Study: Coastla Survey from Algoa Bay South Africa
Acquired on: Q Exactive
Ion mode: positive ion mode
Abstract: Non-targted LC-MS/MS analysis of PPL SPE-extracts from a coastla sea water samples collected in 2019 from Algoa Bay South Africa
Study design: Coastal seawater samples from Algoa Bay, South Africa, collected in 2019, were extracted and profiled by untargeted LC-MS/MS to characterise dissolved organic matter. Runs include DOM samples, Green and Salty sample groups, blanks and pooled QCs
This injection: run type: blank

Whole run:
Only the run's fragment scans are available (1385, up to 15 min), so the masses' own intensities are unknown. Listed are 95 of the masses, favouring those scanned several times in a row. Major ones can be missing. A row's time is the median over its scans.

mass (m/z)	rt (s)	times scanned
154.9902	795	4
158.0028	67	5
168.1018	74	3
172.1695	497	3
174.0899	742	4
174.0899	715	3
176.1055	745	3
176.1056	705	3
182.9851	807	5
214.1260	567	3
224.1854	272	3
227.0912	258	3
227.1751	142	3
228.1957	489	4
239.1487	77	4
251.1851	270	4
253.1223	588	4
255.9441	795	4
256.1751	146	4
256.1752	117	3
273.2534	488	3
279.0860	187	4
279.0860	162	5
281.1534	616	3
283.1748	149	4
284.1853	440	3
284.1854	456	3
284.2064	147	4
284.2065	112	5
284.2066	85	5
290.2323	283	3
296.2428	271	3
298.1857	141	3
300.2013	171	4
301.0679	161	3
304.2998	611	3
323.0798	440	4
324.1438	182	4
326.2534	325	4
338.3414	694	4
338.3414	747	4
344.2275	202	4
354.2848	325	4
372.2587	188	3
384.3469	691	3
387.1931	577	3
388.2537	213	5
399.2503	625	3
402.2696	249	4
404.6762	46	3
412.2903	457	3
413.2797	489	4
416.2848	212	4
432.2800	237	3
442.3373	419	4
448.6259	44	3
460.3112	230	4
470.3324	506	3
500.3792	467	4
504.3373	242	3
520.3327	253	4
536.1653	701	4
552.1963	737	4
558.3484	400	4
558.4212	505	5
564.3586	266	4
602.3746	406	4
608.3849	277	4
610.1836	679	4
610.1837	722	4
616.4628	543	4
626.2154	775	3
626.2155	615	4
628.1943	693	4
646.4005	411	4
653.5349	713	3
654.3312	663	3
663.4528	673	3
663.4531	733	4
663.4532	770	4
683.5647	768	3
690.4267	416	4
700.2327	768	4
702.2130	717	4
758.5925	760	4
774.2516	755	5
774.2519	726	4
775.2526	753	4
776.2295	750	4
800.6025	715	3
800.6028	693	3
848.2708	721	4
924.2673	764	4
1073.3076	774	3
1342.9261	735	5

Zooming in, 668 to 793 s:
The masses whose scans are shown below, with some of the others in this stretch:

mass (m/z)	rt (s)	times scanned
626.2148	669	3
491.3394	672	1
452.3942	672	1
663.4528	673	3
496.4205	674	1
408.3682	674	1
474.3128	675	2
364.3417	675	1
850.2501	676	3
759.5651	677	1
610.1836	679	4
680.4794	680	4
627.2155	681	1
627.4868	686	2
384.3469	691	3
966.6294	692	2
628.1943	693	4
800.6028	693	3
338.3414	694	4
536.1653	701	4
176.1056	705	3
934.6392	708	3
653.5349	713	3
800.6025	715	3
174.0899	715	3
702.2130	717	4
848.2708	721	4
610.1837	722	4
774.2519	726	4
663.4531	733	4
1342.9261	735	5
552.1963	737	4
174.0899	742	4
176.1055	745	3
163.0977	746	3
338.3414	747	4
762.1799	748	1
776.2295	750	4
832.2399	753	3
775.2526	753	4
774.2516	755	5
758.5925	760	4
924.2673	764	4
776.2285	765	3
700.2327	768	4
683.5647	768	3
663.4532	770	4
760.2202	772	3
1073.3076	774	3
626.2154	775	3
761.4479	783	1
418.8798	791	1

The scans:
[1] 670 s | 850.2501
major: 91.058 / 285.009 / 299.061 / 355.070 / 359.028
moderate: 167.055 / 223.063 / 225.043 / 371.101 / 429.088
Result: Likely siloxane background ion.

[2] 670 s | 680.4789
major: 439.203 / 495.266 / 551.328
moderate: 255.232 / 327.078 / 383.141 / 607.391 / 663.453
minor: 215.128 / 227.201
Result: [M+NH4]+ of C42H63O4P, probably Tris(2,4-di-tert-butylphenyl)phosphate, CC(C)(C)c1ccc(OP(=O)(Oc2ccc(C(C)(C)C)cc2C(C)(C)C)Oc2ccc(C(C)(C)C)cc2C(C)(C)C)c(C(C)(C)C)c1. Class: Organic phosphoric acids and derivatives.
Ranked candidates for C42H63O4P [M+NH4]+:
0.83 Tris(2,4-di-tert-butylphenyl)phosphate, CC(C)(C)c1ccc(OP(=O)(Oc2ccc(C(C)(C)C)cc2C(C)(C)C)Oc2ccc(C(C)(C)C)cc2C(C)(C)C)c(C(C)(C)C)c1
0.17 none of these
Peak formulas, by exact mass:
327.078 C18H16O4P+
383.141 C22H24O4P+
439.203 C26H32O4P+
495.266 C30H40O4P+ (C12H27N lost)
551.328 C34H48O4P+ (C8H19N lost)
607.391 C38H56O4P+ (C4H11N lost)
663.453 C42H64O4P+ (NH3 lost)

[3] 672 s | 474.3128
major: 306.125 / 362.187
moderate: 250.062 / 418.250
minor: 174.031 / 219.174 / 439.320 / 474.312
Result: Ion formula probably C28H45NO3P+. Class: Benzene and substituted derivatives.
Ranked candidates for C28H44NO3P [M+H]+:
0.18 CC(C)(C)c1ccc(OP(N)(=O)Oc2ccc(C(C)(C)C)cc2C(C)(C)C)c(C(C)(C)C)c1 (in silico)
0.82 none of these
Peak formulas, by exact mass:
306.125 C16H21NO3P+ (C12H24 lost)
362.187 C20H29NO3P+ (C8H16 lost)
418.250 C24H37NO3P+ (C4H8 lost)
474.312 precursor

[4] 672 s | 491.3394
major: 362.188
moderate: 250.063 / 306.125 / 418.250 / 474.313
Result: Ion formula probably C28H48N2O3P+. Another ion of the same compound would help confirm this.
Peak formulas, by exact mass:
250.063 C12H13NO3P+
306.125 C16H21NO3P+ (C12H27N lost)
362.188 C20H29NO3P+ (C8H19N lost)
418.250 C24H37NO3P+ (C4H11N lost)
474.313 C28H45NO3P+ (NH3 lost)

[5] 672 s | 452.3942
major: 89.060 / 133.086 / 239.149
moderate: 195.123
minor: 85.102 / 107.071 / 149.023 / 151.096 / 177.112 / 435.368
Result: [M+NH4]+ of C24H50O6; probably CCCCCCCCCCCCCCOCCOCCOCCOCCOCCO or a near isomer. Class: Organooxygen compounds.
Peak formulas, by exact mass:
85.102 C6H13+
151.096 C6H15O4+
195.123 C8H19O5+
239.149 C10H23O6+
435.368 C24H51O6+ (NH3 lost)

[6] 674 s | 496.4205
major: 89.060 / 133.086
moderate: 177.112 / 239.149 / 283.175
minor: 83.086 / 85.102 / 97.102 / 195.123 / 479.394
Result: [M+NH4]+ of C26H54O7; a weak lead is 3,6,9,12,15,18-Hexaoxadotriacontan-1-ol, CCCCCCCCCCCCCCOCCOCCOCCOCCOCCOCCO or something close to it. Class: Organooxygen compounds.
Peak formulas, by exact mass:
83.086 C6H11+
85.102 C6H13+
97.102 C7H13+
239.149 C10H23O6+
283.175 C12H27O7+
479.394 C26H55O7+ (NH3 lost)

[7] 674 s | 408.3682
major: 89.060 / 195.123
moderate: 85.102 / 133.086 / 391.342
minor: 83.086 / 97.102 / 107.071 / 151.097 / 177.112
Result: [M+NH4]+ of C22H46O5; a weak lead is 2-[2-[2-(2-tetradecoxyethoxy)ethoxy]ethoxy]ethanol, CCCCCCCCCCCCCCOCCOCCOCCOCCO or something close to it. Class: Organooxygen compounds.
Peak formulas, by exact mass:
85.102 C6H13+
107.071 C4H11O3+
151.097 C6H15O4+
195.123 C8H19O5+
391.342 C22H47O5+ (NH3 lost)

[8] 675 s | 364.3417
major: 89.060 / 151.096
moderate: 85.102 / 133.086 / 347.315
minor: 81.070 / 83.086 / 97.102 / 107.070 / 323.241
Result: [M+NH4]+ of C20H42O4; a weak lead is 2-[2-(2-tetradecoxyethoxy)ethoxy]ethanol, CCCCCCCCCCCCCCOCCOCCOCCO or something close to it. Class: Organooxygen compounds.
Peak formulas, by exact mass:
85.102 C6H13+
107.070 C4H11O3+
151.096 C6H15O4+
347.315 C20H43O4+ (NH3 lost)

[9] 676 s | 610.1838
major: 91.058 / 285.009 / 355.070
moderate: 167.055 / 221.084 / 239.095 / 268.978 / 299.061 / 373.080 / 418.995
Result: Likely siloxane background ion.

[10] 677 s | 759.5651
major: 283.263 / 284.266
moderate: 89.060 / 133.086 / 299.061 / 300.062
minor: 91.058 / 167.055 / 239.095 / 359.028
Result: Small ions: 133.086 C6H13O3+, 89.060 C4H9O2+. Commonly read as 89.060 (polyethylene glycol unit), though other structures fit.

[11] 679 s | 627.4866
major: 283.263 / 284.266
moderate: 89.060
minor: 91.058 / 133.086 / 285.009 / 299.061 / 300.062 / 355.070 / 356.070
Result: Likely siloxane background ion.

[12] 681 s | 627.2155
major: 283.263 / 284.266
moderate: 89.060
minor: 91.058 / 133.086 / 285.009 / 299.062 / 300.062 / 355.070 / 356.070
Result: Small ions: 133.086 C6H13O3+, 89.060 C4H9O2+.

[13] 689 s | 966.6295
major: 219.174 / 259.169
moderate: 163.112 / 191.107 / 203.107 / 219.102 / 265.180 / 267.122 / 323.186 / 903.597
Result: Unknown.

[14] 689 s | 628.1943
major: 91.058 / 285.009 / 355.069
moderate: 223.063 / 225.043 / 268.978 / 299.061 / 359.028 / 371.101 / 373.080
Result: Likely siloxane background ion.

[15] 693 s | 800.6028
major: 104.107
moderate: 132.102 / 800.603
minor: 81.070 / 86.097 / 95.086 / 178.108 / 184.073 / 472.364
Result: Ion formula probably C48H82NO8+.
Peak formulas, by exact mass:
86.097 C5H12N+
104.107 C5H14NO+
132.102 C6H14NO2+
800.603 precursor

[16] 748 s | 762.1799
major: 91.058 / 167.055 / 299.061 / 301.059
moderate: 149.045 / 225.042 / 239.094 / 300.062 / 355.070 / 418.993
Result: Small ions: 149.045 C5H9O5+.

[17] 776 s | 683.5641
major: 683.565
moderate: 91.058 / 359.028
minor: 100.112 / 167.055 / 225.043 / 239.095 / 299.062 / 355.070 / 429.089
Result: Likely siloxane background ion.

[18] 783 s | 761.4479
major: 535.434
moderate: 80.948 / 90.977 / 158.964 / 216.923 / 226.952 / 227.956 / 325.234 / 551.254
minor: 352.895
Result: Ion formula C37H70NaO12S+; adduct and structure open. This scan alone may not settle the call.

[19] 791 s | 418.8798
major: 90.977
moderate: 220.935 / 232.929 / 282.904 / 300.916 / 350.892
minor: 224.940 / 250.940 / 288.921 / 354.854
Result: Likely inorganic or metal-containing ion.

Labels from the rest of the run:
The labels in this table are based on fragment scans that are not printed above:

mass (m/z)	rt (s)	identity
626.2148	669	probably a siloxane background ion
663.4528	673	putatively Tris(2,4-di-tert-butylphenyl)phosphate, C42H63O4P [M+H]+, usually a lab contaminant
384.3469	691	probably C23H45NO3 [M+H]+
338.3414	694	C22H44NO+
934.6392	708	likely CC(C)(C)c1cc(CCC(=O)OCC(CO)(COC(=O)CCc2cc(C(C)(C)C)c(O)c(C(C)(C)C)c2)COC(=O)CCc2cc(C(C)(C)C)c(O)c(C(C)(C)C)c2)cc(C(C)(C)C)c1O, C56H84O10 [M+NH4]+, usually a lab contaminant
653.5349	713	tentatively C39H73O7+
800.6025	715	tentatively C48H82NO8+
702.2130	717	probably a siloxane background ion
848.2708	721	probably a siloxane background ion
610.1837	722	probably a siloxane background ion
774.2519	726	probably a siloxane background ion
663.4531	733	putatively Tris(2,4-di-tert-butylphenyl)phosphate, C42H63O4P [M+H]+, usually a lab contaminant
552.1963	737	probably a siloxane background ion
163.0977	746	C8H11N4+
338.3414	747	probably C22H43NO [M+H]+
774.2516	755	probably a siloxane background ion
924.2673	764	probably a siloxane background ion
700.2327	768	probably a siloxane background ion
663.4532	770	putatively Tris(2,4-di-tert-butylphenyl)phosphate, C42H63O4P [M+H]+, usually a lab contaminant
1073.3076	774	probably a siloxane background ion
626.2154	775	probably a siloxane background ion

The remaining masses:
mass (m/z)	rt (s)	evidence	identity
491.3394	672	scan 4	tentatively C28H48N2O3P+
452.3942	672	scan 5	likely CCCCCCCCCCCCCCOCCOCCOCCOCCOCCO or an isomer, C24H50O6 [M+NH4]+, usually a lab contaminant
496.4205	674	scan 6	tentatively 3,6,9,12,15,18-Hexaoxadotriacontan-1-ol or an isomer, C26H54O7 [M+NH4]+, usually a lab contaminant
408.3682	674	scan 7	tentatively 2-[2-[2-(2-tetradecoxyethoxy)ethoxy]ethoxy]ethanol or an isomer, C22H46O5 [M+NH4]+, usually a lab contaminant
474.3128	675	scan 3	tentatively C28H45NO3P+
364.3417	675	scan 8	tentatively 2-[2-(2-tetradecoxyethoxy)ethoxy]ethanol or an isomer, C20H42O4 [M+NH4]+, usually a lab contaminant
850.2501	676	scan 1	probably a siloxane background ion
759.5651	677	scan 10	unknown
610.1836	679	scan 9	probably a siloxane background ion
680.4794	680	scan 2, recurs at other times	likely Tris(2,4-di-tert-butylphenyl)phosphate, C42H63O4P [M+NH4]+, usually a lab contaminant (perhaps background, or a peak's tail)
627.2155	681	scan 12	unknown
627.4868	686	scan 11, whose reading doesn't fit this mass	unknown
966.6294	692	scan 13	unknown
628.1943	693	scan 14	probably a siloxane background ion
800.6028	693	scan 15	tentatively C48H82NO8+
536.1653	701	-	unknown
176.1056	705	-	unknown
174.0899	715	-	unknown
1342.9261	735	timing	probably [2M+NH4]+ of the molecule that gives 663.4531 (putatively Tris(2,4-di-tert-butylphenyl)phosphate), usually a lab contaminant
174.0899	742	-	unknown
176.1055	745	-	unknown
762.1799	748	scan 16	unknown
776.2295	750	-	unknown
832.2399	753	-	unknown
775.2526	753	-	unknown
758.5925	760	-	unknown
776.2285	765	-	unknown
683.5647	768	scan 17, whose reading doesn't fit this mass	unknown
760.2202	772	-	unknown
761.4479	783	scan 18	probably C37H70NaO12S+
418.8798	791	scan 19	probably an inorganic or metal-containing ion

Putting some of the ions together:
- At 733 s, 2 masses probably come from one molecule, putatively Tris(2,4-di-tert-butylphenyl)phosphate (C42H63O4P), usually a lab contaminant: 663.4531 [M+H]+ and 1342.9261 [2M+NH4]+.